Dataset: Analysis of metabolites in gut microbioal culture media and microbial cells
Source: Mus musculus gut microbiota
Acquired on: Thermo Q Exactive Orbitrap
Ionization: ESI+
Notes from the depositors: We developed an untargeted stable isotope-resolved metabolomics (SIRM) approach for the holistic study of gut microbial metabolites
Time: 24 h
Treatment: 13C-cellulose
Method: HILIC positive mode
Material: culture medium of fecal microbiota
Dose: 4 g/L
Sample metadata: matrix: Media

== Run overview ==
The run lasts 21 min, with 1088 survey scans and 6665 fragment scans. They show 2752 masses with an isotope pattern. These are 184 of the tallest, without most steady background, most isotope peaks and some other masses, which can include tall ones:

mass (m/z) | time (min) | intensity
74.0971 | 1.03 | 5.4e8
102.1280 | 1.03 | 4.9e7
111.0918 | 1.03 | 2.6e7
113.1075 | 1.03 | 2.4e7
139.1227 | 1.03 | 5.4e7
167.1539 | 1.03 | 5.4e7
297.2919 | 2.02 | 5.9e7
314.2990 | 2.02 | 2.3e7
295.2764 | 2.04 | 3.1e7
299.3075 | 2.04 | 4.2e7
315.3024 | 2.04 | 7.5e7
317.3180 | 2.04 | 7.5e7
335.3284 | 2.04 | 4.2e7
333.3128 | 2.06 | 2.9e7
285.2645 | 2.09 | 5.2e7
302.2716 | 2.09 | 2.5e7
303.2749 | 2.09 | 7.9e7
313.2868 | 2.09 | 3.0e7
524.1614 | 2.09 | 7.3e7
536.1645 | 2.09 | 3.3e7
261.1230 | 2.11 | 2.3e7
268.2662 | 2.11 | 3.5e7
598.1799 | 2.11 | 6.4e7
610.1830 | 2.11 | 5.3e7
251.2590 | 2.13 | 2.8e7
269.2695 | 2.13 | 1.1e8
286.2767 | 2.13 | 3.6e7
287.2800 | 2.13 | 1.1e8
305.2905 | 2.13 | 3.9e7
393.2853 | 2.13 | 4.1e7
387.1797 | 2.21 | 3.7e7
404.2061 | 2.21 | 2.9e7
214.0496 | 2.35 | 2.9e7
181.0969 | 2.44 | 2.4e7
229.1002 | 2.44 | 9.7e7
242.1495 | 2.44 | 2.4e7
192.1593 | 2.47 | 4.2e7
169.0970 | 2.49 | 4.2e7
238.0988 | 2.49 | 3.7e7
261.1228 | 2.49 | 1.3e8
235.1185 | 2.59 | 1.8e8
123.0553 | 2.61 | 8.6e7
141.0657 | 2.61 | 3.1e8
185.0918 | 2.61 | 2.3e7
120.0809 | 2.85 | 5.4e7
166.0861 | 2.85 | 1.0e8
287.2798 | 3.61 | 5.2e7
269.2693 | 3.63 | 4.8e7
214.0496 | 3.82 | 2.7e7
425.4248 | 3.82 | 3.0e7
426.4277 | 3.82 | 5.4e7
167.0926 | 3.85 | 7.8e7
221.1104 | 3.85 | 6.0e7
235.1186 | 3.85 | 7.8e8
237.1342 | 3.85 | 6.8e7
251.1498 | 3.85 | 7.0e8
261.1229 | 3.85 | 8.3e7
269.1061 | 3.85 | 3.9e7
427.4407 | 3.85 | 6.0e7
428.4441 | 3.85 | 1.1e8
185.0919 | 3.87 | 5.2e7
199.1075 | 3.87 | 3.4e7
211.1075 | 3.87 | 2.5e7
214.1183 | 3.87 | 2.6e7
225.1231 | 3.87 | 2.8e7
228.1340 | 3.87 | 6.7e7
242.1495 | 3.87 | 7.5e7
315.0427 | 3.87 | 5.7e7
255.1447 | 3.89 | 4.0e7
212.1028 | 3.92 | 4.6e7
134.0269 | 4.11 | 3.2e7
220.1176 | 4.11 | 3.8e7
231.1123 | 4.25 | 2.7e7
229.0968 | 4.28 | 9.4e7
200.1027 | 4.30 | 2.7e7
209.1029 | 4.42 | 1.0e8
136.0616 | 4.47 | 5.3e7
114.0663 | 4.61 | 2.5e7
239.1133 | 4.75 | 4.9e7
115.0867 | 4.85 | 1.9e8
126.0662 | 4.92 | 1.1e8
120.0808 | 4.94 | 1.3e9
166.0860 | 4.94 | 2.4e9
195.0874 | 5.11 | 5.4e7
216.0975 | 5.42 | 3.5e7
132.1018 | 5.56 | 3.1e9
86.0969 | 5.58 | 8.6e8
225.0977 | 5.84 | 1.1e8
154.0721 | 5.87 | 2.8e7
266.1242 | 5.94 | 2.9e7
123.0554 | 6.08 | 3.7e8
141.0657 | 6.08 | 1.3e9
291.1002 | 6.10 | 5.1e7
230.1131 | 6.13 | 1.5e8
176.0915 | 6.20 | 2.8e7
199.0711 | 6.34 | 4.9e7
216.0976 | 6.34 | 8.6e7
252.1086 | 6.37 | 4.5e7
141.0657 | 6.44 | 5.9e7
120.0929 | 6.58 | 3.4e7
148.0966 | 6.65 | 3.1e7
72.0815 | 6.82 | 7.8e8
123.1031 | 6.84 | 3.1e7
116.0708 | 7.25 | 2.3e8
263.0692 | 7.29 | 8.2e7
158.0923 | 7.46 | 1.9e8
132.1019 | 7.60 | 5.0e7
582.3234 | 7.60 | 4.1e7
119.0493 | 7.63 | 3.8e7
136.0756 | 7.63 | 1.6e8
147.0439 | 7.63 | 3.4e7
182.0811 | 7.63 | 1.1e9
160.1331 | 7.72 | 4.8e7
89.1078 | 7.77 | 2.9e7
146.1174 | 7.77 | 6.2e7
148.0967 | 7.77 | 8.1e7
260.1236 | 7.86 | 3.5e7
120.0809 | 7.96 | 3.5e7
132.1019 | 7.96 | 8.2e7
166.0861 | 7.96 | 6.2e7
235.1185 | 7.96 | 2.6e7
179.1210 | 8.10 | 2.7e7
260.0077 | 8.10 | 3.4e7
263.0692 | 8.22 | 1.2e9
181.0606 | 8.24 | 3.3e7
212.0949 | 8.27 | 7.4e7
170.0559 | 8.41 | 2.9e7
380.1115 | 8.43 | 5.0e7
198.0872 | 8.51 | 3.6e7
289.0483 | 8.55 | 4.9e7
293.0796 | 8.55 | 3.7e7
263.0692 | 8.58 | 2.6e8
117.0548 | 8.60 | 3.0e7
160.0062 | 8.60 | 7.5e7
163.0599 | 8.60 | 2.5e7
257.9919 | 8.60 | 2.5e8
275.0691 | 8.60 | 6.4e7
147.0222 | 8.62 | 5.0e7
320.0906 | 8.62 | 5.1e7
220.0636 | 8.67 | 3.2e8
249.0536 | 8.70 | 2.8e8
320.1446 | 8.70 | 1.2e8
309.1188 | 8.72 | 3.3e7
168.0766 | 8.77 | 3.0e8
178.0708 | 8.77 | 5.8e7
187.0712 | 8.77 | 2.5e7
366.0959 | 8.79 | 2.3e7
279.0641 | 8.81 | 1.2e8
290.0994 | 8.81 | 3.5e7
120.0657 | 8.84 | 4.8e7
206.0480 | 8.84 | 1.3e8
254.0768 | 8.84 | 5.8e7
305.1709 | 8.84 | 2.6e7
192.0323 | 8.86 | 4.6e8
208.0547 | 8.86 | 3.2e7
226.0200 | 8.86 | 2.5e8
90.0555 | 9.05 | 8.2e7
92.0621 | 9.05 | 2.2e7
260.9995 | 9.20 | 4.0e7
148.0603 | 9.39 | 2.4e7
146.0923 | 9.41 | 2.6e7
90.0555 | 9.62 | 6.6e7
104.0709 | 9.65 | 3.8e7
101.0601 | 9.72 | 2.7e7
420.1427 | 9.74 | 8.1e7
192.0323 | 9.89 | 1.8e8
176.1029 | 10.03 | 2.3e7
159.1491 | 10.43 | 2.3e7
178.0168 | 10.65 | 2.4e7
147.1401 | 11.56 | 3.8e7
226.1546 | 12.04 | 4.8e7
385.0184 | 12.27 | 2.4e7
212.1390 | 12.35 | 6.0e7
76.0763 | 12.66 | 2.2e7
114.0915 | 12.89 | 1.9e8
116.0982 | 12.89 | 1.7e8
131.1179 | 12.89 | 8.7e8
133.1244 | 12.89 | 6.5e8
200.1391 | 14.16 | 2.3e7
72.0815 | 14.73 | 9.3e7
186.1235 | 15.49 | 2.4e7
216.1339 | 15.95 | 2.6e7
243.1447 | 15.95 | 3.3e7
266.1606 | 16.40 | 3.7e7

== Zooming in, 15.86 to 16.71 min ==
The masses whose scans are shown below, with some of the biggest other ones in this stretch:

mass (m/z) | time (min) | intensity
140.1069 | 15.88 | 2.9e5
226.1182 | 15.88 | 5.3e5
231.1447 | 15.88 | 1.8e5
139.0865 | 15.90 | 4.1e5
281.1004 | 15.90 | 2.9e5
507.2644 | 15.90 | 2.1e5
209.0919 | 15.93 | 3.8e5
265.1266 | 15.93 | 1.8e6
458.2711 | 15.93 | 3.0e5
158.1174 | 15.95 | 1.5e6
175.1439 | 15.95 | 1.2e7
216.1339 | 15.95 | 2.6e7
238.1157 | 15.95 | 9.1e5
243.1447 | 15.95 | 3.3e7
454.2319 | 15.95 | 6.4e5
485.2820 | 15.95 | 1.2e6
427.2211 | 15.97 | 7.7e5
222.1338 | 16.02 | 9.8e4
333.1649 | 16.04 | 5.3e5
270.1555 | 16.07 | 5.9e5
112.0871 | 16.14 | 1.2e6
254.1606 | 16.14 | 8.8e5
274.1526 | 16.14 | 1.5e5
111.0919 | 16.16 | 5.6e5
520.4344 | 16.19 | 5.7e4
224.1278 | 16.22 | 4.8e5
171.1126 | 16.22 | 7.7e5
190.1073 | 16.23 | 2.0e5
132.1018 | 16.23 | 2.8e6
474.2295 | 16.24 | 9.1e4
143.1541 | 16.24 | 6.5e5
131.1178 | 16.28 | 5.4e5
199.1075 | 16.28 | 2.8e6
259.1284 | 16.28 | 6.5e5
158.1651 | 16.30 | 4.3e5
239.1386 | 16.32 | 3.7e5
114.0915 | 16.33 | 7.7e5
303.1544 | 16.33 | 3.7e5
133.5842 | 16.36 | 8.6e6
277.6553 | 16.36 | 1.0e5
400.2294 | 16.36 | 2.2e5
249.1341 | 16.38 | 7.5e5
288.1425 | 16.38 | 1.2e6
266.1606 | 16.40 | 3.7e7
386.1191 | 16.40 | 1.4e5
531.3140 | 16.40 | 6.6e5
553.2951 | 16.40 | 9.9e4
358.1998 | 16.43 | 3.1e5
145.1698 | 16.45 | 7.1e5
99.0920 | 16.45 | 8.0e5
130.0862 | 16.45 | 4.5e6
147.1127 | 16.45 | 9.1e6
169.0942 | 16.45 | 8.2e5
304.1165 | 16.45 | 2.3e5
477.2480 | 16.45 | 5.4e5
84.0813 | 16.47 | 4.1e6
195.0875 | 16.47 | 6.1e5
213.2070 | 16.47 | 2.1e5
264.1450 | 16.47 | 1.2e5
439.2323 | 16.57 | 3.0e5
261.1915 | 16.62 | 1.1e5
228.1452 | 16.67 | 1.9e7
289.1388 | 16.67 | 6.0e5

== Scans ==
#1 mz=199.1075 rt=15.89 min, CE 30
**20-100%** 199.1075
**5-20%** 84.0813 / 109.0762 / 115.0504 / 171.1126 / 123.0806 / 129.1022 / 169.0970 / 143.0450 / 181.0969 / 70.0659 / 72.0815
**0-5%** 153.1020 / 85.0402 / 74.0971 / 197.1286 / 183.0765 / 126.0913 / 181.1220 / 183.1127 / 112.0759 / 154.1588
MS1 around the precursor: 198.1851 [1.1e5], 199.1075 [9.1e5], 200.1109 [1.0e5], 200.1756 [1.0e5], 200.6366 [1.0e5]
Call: Ion formula C9H15N2O3+; adduct and structure open. (p = 0.98).
Peak formulas, by exact mass: m/z 70.0659 C4H8N+; m/z 72.0815 C4H10N+; m/z 74.0971 C4H12N+; m/z 84.0813 C5H10N+; m/z 85.0402 C3H5N2O+; m/z 109.0762 C6H9N2+ (loss of C3H6O3); m/z 112.0759 C6H10NO+ (loss of C3H5NO2); m/z 115.0504 C4H7N2O2+ (loss of C5H8O); m/z 123.0806 C8H11O+ (loss of CH4N2O2); m/z 126.0913 C7H12NO+ (loss of C2H3NO2); m/z 129.1022 C6H13N2O+ (loss of C3H2O2); m/z 143.0450 C5H7N2O3+ (loss of C4H8); m/z 153.1020 C8H13N2O+ (loss of CH2O2); m/z 169.0970 C8H13N2O2+ (loss of CH2O); m/z 171.1126 C8H15N2O2+ (loss of CO); m/z 181.0969 C9H13N2O2+ (loss of H2O); m/z 183.0765 C8H11N2O3+ (loss of CH4); m/z 199.1075 precursor

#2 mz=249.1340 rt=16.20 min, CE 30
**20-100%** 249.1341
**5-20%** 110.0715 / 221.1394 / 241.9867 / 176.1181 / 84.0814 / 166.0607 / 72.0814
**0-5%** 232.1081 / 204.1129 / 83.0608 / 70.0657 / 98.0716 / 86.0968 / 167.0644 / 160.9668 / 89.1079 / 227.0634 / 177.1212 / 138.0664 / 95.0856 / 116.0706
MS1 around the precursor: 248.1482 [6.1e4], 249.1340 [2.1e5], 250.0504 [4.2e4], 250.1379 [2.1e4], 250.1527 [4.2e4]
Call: C12H17N4O2+; most likely C12H16N4O2 as [M+H]+. No structure assigned. (p = 0.94).
Peak formulas, by exact mass: m/z 70.0657 C4H8N+; m/z 72.0814 C4H10N+; m/z 83.0608 C4H7N2+; m/z 84.0814 C5H10N+; m/z 86.0968 C5H12N+; m/z 89.1079 C4H13N2+; m/z 95.0856 C7H11+; m/z 98.0716 C4H8N3+; m/z 110.0715 C5H8N3+; m/z 116.0706 C5H10NO2+; m/z 138.0664 C6H8N3O+; m/z 166.0607 C7H8N3O2+ (loss of C5H9N); m/z 176.1181 C10H14N3+ (loss of C2H3NO2); m/z 204.1129 C11H14N3O+ (loss of CH3NO); m/z 232.1081 C12H14N3O2+ (loss of NH3); m/z 249.1341 precursor
Possible structures for C12H16N4O2 [M+H]+ (probability): Histidylproline diketopiperazine, O=C1NC(Cc2cnc[nH]2)C(=O)N2CCCCC12 0.47; not listed 0.53

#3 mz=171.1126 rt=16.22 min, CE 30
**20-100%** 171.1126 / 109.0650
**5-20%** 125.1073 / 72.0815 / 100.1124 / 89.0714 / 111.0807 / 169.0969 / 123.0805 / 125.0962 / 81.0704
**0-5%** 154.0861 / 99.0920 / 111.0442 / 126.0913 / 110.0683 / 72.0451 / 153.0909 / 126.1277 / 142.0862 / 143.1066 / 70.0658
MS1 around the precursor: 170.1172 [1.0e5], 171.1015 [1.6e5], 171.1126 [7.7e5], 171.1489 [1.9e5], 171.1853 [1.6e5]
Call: Ion formula C8H15N2O2+; adduct and structure open. (p = 0.99).
Peak formulas, by exact mass: m/z 70.0658 C4H8N+; m/z 72.0451 C3H6NO+ (loss of C5H9NO); m/z 72.0815 C4H10N+ (loss of C4H5NO2); m/z 81.0704 C6H9+ (loss of C2H6N2O2); m/z 89.0714 C3H9N2O+ (loss of C5H6O); m/z 99.0920 C5H11N2+ (loss of C3H4O2); m/z 100.1124 C6H14N+ (loss of C2HNO2); m/z 109.0650 C7H9O+ (loss of CH6N2O); m/z 111.0442 C6H7O2+ (loss of C2H8N2); m/z 111.0807 C7H11O+ (loss of CH4N2O); m/z 125.1073 C7H13N2+ (loss of CH2O2); m/z 126.0913 C7H12NO+ (loss of CH3NO); m/z 142.0862 C7H12NO2+ (loss of CH3N); m/z 154.0861 C8H12NO2+ (loss of NH3); m/z 171.1126 precursor

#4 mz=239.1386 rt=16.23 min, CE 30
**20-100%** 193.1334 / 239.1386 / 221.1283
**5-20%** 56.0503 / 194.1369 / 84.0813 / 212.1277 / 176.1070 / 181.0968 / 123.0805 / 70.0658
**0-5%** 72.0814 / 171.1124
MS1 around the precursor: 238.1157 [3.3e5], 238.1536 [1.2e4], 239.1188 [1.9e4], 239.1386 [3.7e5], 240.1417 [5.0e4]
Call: Ion formula C12H19N2O3+; adduct and structure open. (p = 0.98).
Peak formulas, by exact mass: m/z 56.0503 C3H6N+; m/z 70.0658 C4H8N+; m/z 72.0814 C4H10N+; m/z 84.0813 C5H10N+; m/z 123.0805 C8H11O+; m/z 171.1124 C8H15N2O2+ (loss of C4H4O); m/z 176.1070 C11H14NO+ (loss of CH5NO2); m/z 181.0968 C9H13N2O2+ (loss of C3H6O); m/z 193.1334 C11H17N2O+ (loss of CH2O2); m/z 212.1277 C11H18NO3+ (loss of HCN); m/z 221.1283 C12H17N2O2+ (loss of H2O); m/z 239.1386 precursor

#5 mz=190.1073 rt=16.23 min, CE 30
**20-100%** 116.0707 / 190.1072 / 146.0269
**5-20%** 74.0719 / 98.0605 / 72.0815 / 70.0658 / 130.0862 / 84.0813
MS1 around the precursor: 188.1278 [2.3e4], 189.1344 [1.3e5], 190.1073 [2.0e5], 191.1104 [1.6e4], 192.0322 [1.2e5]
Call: Ion formula C8H16NO4+; adduct and structure open. (p = 1.00). Class: Carboxylic acids and derivatives.
Peak formulas, by exact mass: m/z 70.0658 C4H8N+; m/z 72.0815 C4H10N+; m/z 84.0813 C5H10N+; m/z 98.0605 C5H8NO+ (loss of C3H8O3); m/z 116.0707 C5H10NO2+ (loss of C3H6O2); m/z 130.0862 C6H12NO2+ (loss of C2H4O2); m/z 190.1072 precursor

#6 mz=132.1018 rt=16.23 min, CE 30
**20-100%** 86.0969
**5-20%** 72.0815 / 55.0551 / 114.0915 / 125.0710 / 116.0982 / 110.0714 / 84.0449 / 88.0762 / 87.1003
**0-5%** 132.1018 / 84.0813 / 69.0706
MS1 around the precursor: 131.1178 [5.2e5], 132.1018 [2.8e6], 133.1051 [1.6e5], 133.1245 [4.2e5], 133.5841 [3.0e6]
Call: C6H14NO2+; most likely C6H13NO2 as [M+H]+. No structure assigned. (p = 0.97).
Peak formulas, by exact mass: m/z 55.0551 C4H7+ (loss of C2H7NO2); m/z 69.0706 C5H9+ (loss of CH5NO2); m/z 72.0815 C4H10N+ (loss of C2H4O2); m/z 84.0449 C4H6NO+; m/z 84.0813 C5H10N+ (loss of CH4O2); m/z 86.0969 C5H12N+ (loss of CH2O2); m/z 88.0762 C4H10NO+ (loss of C2H4O); m/z 114.0915 C6H12NO+ (loss of H2O); m/z 132.1018 precursor
Possible structures for C6H13NO2 [M+H]+ (probability): Leucine, CC(C)CC(N)C(=O)O 0.29; Isoleucine, CCC(C)C(N)C(=O)O 0.10; not listed 0.61

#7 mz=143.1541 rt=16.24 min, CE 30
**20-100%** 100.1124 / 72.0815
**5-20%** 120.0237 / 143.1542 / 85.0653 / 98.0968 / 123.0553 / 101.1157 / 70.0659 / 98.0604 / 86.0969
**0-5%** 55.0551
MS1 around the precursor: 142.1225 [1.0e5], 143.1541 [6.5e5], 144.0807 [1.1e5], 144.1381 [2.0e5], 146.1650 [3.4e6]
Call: Ion formula C8H19N2+; adduct and structure open. (p = 0.99).
Peak formulas, by exact mass: m/z 55.0551 C4H7+ (loss of C4H12N2); m/z 70.0659 C4H8N+ (loss of C4H11N); m/z 72.0815 C4H10N+ (loss of C4H9N); m/z 86.0969 C5H12N+ (loss of C3H7N); m/z 98.0968 C6H12N+ (loss of C2H7N); m/z 100.1124 C6H14N+ (loss of C2H5N); m/z 143.1542 precursor

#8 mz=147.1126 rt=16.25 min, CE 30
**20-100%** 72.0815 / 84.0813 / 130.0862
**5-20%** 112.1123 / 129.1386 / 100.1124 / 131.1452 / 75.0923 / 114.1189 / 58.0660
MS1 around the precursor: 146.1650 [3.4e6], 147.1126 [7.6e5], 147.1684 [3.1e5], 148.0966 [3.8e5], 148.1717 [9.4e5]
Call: Ion formula C6H15N2O2+; adduct and structure open. (p = 1.00).
Peak formulas, by exact mass: m/z 58.0660 C3H8N+ (loss of C3H7NO2); m/z 72.0815 C4H10N+ (loss of C2H5NO2); m/z 75.0923 C3H11N2+ (loss of C3H4O2); m/z 84.0813 C5H10N+ (loss of CH5NO2); m/z 130.0862 C6H12NO2+ (loss of NH3)

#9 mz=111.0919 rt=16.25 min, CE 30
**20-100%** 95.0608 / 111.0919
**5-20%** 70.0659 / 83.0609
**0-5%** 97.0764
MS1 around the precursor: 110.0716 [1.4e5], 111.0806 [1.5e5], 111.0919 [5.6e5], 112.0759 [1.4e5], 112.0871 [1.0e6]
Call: Ion formula C6H11N2+; adduct and structure open. (p = 1.00).
Peak formulas, by exact mass: m/z 70.0659 C4H8N+ (loss of C2H3N); m/z 83.0609 C4H7N2+ (loss of C2H4); m/z 95.0608 C5H7N2+ (loss of CH4); m/z 97.0764 C5H9N2+ (loss of CH2); m/z 111.0919 precursor

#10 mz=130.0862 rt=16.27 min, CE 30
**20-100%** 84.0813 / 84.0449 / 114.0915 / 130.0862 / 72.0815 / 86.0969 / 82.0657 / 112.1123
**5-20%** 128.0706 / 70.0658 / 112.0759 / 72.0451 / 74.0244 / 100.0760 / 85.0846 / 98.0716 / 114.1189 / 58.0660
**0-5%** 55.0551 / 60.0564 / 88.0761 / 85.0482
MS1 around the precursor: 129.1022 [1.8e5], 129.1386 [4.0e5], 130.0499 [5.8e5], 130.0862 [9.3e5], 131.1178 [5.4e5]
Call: Ion formula C6H12NO2+; adduct and structure open. (p = 1.00).
Peak formulas, by exact mass: m/z 55.0551 C4H7+ (loss of C2H5NO2); m/z 58.0660 C3H8N+ (loss of C3H4O2); m/z 70.0658 C4H8N+ (loss of C2H4O2); m/z 72.0451 C3H6NO+ (loss of C3H6O); m/z 72.0815 C4H10N+ (loss of C2H2O2); m/z 74.0244 C2H4NO2+ (loss of C4H8); m/z 82.0657 C5H8N+ (loss of CH4O2); m/z 84.0449 C4H6NO+ (loss of C2H6O); m/z 84.0813 C5H10N+ (loss of CH2O2); m/z 86.0969 C5H12N+ (loss of CO2); m/z 88.0761 C4H10NO+ (loss of C2H2O); m/z 100.0760 C5H10NO+ (loss of CH2O); m/z 112.0759 C6H10NO+ (loss of H2O); m/z 130.0862 precursor

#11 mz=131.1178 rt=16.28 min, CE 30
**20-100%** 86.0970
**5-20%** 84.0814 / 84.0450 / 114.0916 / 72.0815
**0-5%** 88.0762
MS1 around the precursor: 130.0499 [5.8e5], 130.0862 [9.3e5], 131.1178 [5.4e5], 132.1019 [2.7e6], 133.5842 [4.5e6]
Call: Ion formula C6H15N2O+; adduct and structure open. (p = 1.00).
Peak formulas, by exact mass: m/z 72.0815 C4H10N+ (loss of C2H5NO); m/z 84.0814 C5H10N+ (loss of CH5NO); m/z 86.0970 C5H12N+ (loss of CH3NO); m/z 88.0762 C4H10NO+ (loss of C2H5N); m/z 114.0916 C6H12NO+ (loss of NH3)

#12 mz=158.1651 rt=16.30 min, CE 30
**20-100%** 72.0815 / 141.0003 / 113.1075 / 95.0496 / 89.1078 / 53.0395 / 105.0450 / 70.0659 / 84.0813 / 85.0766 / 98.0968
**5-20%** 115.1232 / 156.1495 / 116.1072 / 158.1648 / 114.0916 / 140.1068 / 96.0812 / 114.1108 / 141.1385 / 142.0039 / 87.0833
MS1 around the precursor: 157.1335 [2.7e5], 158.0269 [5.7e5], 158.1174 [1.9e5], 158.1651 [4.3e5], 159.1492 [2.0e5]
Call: Ion formula C8H20N3+; adduct and structure open. (p = 0.92).
Peak formulas, by exact mass: m/z 53.0395 C4H5+; m/z 70.0659 C4H8N+ (loss of C4H12N2); m/z 72.0815 C4H10N+ (loss of C4H10N2); m/z 84.0813 C5H10N+ (loss of C3H10N2); m/z 85.0766 C4H9N2+ (loss of C4H11N); m/z 89.1078 C4H13N2+ (loss of C4H7N); m/z 98.0968 C6H12N+ (loss of C2H8N2); m/z 113.1075 C6H13N2+ (loss of C2H7N); m/z 115.1232 C6H15N2+ (loss of C2H5N); m/z 141.1385 C8H17N2+ (loss of NH3); m/z 158.1648 precursor

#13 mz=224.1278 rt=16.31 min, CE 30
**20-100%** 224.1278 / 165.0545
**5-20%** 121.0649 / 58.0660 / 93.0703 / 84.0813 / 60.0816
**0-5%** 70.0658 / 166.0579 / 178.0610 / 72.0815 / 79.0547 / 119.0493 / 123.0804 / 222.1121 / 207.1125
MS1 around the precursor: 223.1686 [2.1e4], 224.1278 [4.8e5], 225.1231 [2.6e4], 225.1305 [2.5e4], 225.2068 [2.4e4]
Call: Ion formula C12H18NO3+; adduct and structure open. (p = 0.99).
Peak formulas, by exact mass: m/z 58.0660 C3H8N+; m/z 60.0816 C3H10N+; m/z 70.0658 C4H8N+; m/z 72.0815 C4H10N+; m/z 79.0547 C6H7+; m/z 84.0813 C5H10N+; m/z 93.0703 C7H9+; m/z 119.0493 C8H7O+; m/z 121.0649 C8H9O+; m/z 123.0804 C8H11O+; m/z 165.0545 C9H9O3+ (loss of C3H9N); m/z 224.1278 precursor

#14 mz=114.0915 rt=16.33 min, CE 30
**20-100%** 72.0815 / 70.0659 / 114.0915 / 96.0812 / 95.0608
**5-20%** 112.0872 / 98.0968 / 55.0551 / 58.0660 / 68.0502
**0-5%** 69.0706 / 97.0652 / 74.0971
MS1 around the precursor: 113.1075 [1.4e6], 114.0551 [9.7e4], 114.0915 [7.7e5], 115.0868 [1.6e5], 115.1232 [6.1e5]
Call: Ion formula C6H12NO+; adduct and structure open. (p = 1.00).
Peak formulas, by exact mass: m/z 55.0551 C4H7+ (loss of C2H5NO); m/z 58.0660 C3H8N+ (loss of C3H4O); m/z 68.0502 C4H6N+ (loss of C2H6O); m/z 69.0706 C5H9+ (loss of CH3NO); m/z 70.0659 C4H8N+ (loss of C2H4O); m/z 72.0815 C4H10N+ (loss of C2H2O); m/z 96.0812 C6H10N+ (loss of H2O); m/z 97.0652 C6H9O+ (loss of NH3); m/z 114.0915 precursor

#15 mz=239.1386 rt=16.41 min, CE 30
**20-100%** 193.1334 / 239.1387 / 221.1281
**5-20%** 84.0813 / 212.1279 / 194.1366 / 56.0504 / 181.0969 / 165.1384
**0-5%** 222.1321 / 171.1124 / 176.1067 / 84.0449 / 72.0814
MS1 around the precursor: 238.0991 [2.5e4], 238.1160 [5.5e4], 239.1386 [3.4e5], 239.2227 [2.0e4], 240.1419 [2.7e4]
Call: Ion formula C12H19N2O3+; adduct and structure open. (p = 0.98).
Peak formulas, by exact mass: m/z 56.0504 C3H6N+; m/z 72.0814 C4H10N+; m/z 84.0449 C4H6NO+; m/z 84.0813 C5H10N+; m/z 165.1384 C10H17N2+ (loss of C2H2O3); m/z 171.1124 C8H15N2O2+ (loss of C4H4O); m/z 176.1067 C11H14NO+ (loss of CH5NO2); m/z 181.0969 C9H13N2O2+ (loss of C3H6O); m/z 193.1334 C11H17N2O+ (loss of CH2O2); m/z 212.1279 C11H18NO3+ (loss of HCN); m/z 221.1281 C12H17N2O2+ (loss of H2O); m/z 239.1387 precursor

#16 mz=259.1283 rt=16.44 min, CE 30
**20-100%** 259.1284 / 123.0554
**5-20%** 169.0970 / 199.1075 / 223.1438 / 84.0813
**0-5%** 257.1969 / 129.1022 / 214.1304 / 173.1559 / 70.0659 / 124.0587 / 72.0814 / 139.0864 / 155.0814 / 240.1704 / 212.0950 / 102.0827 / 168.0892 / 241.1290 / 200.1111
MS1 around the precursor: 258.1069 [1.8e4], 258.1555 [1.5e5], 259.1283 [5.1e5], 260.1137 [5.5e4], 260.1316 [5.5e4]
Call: Ion C11H19N2O5+; neutral C11H18N2O5, RDBE 4; structure open.
Peak formulas, by exact mass: m/z 70.0659 C4H8N+; m/z 72.0814 C4H10N+; m/z 84.0813 C5H10N+; m/z 123.0554 C6H7N2O+; m/z 129.1022 C6H13N2O+; m/z 139.0864 C7H11N2O+; m/z 155.0814 C7H11N2O2+; m/z 169.0970 C8H13N2O2+ (loss of C3H6O3); m/z 199.1075 C9H15N2O3+ (loss of C2H4O2); m/z 259.1284 precursor

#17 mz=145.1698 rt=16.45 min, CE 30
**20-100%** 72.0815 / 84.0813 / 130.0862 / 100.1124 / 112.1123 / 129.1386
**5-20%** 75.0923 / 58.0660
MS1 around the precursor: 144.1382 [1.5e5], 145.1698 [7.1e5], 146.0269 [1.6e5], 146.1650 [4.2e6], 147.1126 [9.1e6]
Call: Ion formula C8H21N2+; adduct and structure open. (p = 1.00).
Peak formulas, by exact mass: m/z 58.0660 C3H8N+ (loss of C5H13N); m/z 72.0815 C4H10N+ (loss of C4H11N); m/z 75.0923 C3H11N2+ (loss of C5H10); m/z 100.1124 C6H14N+ (loss of C2H7N); m/z 129.1386 C7H17N2+ (loss of CH4)

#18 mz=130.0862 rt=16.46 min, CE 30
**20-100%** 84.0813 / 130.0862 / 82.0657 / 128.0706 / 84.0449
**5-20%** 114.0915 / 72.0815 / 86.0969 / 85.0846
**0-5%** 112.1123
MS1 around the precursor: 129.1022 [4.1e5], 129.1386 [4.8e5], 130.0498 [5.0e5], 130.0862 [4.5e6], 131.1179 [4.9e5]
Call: Ion formula C6H12NO2+; adduct and structure open. (p = 1.00).
Peak formulas, by exact mass: m/z 72.0815 C4H10N+ (loss of C2H2O2); m/z 82.0657 C5H8N+ (loss of CH4O2); m/z 84.0449 C4H6NO+ (loss of C2H6O); m/z 84.0813 C5H10N+ (loss of CH2O2); m/z 86.0969 C5H12N+ (loss of CO2); m/z 130.0862 precursor

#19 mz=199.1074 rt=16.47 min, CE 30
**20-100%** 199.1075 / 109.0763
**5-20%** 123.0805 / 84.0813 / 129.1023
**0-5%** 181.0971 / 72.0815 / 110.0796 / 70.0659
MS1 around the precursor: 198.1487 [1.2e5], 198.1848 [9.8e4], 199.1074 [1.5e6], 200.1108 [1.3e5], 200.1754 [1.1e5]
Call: Ion formula C9H15N2O3+; adduct and structure open. (p = 0.99).
Peak formulas, by exact mass: m/z 70.0659 C4H8N+; m/z 72.0815 C4H10N+; m/z 84.0813 C5H10N+; m/z 109.0763 C6H9N2+ (loss of C3H6O3); m/z 123.0805 C8H11O+ (loss of CH4N2O2); m/z 129.1023 C6H13N2O+ (loss of C3H2O2); m/z 181.0971 C9H13N2O2+ (loss of H2O); m/z 199.1075 precursor

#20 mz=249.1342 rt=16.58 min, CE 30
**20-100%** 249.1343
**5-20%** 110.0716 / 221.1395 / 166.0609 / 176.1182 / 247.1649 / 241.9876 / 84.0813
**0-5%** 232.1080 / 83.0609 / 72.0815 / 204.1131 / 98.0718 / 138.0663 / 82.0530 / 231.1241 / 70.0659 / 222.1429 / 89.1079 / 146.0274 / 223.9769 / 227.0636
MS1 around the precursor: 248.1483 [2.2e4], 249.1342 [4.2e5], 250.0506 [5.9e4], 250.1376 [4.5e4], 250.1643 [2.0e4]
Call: Ion formula C12H17N4O2+; adduct and structure open. (p = 0.96).
Peak formulas, by exact mass: m/z 70.0659 C4H8N+; m/z 72.0815 C4H10N+; m/z 83.0609 C4H7N2+; m/z 84.0813 C5H10N+; m/z 89.1079 C4H13N2+; m/z 98.0718 C4H8N3+; m/z 110.0716 C5H8N3+; m/z 138.0663 C6H8N3O+; m/z 166.0609 C7H8N3O2+ (loss of C5H9N); m/z 176.1182 C10H14N3+ (loss of C2H3NO2); m/z 204.1131 C11H14N3O+ (loss of CH3NO); m/z 231.1241 C12H15N4O+ (loss of H2O); m/z 232.1080 C12H14N3O2+ (loss of NH3); m/z 249.1343 precursor

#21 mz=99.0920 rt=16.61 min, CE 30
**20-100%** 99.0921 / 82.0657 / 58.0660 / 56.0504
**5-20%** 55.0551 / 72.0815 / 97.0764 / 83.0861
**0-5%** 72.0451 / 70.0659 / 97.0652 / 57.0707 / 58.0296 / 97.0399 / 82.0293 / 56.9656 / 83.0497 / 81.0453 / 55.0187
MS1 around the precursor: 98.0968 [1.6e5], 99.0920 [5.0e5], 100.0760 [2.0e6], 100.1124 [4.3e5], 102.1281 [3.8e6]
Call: Ion formula C5H11N2+; adduct and structure open. (p = 0.93).
Peak formulas, by exact mass: m/z 55.0551 C4H7+ (loss of CH4N2); m/z 56.0504 C3H6N+ (loss of C2H5N); m/z 57.0707 C4H9+ (loss of CH2N2); m/z 58.0660 C3H8N+ (loss of C2H3N); m/z 70.0659 C4H8N+ (loss of CH3N); m/z 72.0815 C4H10N+ (loss of HCN); m/z 82.0657 C5H8N+ (loss of NH3); m/z 99.0921 precursor

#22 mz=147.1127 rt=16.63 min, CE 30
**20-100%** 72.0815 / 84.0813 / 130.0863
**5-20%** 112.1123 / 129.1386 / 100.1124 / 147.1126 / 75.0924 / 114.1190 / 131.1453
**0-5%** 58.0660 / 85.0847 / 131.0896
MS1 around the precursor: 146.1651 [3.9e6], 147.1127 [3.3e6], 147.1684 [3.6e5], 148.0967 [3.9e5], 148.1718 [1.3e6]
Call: Ion formula C6H15N2O2+; adduct and structure open. (p = 1.00).
Peak formulas, by exact mass: m/z 58.0660 C3H8N+ (loss of C3H7NO2); m/z 72.0815 C4H10N+ (loss of C2H5NO2); m/z 75.0924 C3H11N2+ (loss of C3H4O2); m/z 84.0813 C5H10N+ (loss of CH5NO2); m/z 130.0863 C6H12NO2+ (loss of NH3); m/z 147.1126 precursor

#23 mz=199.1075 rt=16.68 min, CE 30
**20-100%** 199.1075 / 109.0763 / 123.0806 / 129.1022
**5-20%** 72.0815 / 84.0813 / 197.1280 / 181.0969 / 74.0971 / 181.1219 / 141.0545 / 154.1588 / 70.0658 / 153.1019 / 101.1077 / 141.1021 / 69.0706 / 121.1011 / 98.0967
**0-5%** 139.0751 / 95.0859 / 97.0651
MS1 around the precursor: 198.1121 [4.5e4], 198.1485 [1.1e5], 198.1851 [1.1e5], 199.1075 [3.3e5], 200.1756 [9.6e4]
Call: Ion formula C9H15N2O3+; adduct and structure open. (p = 0.99).
Peak formulas, by exact mass: m/z 69.0706 C5H9+; m/z 70.0658 C4H8N+; m/z 72.0815 C4H10N+; m/z 74.0971 C4H12N+; m/z 84.0813 C5H10N+; m/z 95.0859 C7H11+; m/z 97.0651 C6H9O+; m/z 98.0967 C6H12N+; m/z 101.1077 C5H13N2+ (loss of C4H2O3); m/z 109.0763 C6H9N2+ (loss of C3H6O3); m/z 123.0806 C8H11O+ (loss of CH4N2O2); m/z 129.1022 C6H13N2O+ (loss of C3H2O2); m/z 139.0751 C8H11O2+ (loss of CH4N2O); m/z 141.0545 C7H9O3+ (loss of C2H6N2); m/z 141.1021 C7H13N2O+ (loss of C2H2O2); m/z 153.1019 C8H13N2O+ (loss of CH2O2); m/z 181.0969 C9H13N2O2+ (loss of H2O); m/z 199.1075 precursor

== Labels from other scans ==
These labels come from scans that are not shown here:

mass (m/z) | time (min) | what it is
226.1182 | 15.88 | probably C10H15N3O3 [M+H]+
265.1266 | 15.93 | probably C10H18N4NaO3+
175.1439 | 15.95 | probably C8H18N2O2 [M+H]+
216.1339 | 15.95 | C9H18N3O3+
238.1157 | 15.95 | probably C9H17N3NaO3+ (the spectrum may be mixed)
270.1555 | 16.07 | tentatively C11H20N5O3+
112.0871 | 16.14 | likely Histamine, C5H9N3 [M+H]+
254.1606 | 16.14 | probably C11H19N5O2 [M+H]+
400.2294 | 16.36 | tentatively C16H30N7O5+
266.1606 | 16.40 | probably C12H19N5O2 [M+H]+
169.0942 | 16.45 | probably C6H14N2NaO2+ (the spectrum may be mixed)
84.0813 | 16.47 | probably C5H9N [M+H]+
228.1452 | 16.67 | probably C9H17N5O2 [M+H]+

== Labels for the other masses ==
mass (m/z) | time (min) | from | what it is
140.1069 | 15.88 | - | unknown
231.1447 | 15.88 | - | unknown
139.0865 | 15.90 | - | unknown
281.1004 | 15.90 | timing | probably [M+K]+ of the molecule that gives 265.1266 (C10H18N4O3)
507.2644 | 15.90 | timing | probably [2M+Na]+ of the molecule that gives 265.1266 (C10H18N4O3)
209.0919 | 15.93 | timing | probably [M+H-NH3]+ of the molecule that gives 226.1182 (C10H15N3O3)
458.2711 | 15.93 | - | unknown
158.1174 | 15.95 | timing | probably [M+H-NH3]+ of the molecule that gives 175.1439 (C8H18N2O2)
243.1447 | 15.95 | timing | probably [M+NH4]+ of the molecule that gives 226.1182 (C10H15N3O3)
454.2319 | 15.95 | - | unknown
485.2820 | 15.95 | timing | probably [2M+H]+ of the molecule that gives 265.1266 (C10H18N4O3)
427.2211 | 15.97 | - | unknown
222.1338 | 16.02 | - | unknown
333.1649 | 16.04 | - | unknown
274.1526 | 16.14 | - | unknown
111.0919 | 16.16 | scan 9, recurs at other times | C6H11N2+ (perhaps background, or a peak's tail)
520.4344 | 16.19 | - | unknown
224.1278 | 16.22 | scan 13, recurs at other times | C12H18NO3+ (perhaps background, or a peak's tail)
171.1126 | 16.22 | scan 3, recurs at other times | C8H15N2O2+ (perhaps background, or a peak's tail)
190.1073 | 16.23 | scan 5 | C8H16NO4+
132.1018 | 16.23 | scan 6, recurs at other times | probably C6H13NO2 [M+H]+ (perhaps background, or a peak's tail)
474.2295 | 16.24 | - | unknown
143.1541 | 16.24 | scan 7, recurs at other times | C8H19N2+ (perhaps background, or a peak's tail)
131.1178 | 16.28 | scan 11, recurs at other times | C6H15N2O+ (perhaps background, or a peak's tail)
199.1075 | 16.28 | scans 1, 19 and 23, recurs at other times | C9H15N2O3+ (perhaps background, or a peak's tail)
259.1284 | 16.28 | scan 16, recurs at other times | C11H19N2O5+ (perhaps background, or a peak's tail)
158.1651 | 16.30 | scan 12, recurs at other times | C8H20N3+ (perhaps background, or a peak's tail)
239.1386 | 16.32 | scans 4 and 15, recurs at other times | C12H19N2O3+ (perhaps background, or a peak's tail)
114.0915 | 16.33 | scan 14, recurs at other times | C6H12NO+ (perhaps background, or a peak's tail)
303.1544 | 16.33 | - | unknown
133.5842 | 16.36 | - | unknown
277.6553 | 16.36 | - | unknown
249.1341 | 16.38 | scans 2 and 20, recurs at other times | probably C12H16N4O2 [M+H]+ (perhaps background, or a peak's tail)
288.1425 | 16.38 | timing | probably [M+Na]+ of the molecule that gives 266.1606 (C12H19N5O2)
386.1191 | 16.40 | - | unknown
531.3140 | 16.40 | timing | probably [2M+H]+ of the molecule that gives 266.1606 (C12H19N5O2)
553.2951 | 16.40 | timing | probably [2M+Na]+ of the molecule that gives 266.1606 (C12H19N5O2)
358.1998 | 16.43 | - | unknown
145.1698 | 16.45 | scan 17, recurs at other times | C8H21N2+ (perhaps background, or a peak's tail)
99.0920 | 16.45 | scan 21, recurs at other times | C5H11N2+ (perhaps background, or a peak's tail)
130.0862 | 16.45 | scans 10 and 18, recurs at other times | C6H12NO2+ (perhaps background, or a peak's tail)
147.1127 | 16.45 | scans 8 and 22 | C6H15N2O2+
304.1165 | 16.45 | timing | probably [M+K]+ of the molecule that gives 266.1606 (C12H19N5O2)
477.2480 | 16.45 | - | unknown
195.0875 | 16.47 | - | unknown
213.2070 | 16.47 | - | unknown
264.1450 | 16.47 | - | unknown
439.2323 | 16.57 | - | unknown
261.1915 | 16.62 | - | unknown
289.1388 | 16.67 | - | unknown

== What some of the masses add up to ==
- At 15.88 min, 3 masses probably come from one molecule, C10H15N3O3: 226.1182 [M+H]+, 243.1447 [M+NH4]+ and 209.0919 [M+H-NH3]+.
- At 15.93 min, 4 masses probably come from one molecule, C10H18N4O3: 265.1266 [M+Na]+, 281.1004 [M+K]+, 485.2820 [2M+H]+ and 507.2644 [2M+Na]+.
- At 15.95 min, 2 masses probably come from one molecule, C8H18N2O2: 175.1439 [M+H]+ and 158.1174 [M+H-NH3]+.
- At 16.40 min, 5 masses probably come from one molecule, C12H19N5O2: 266.1606 [M+H]+, 288.1425 [M+Na]+, 304.1165 [M+K]+, 531.3140 [2M+H]+ and 553.2951 [2M+Na]+.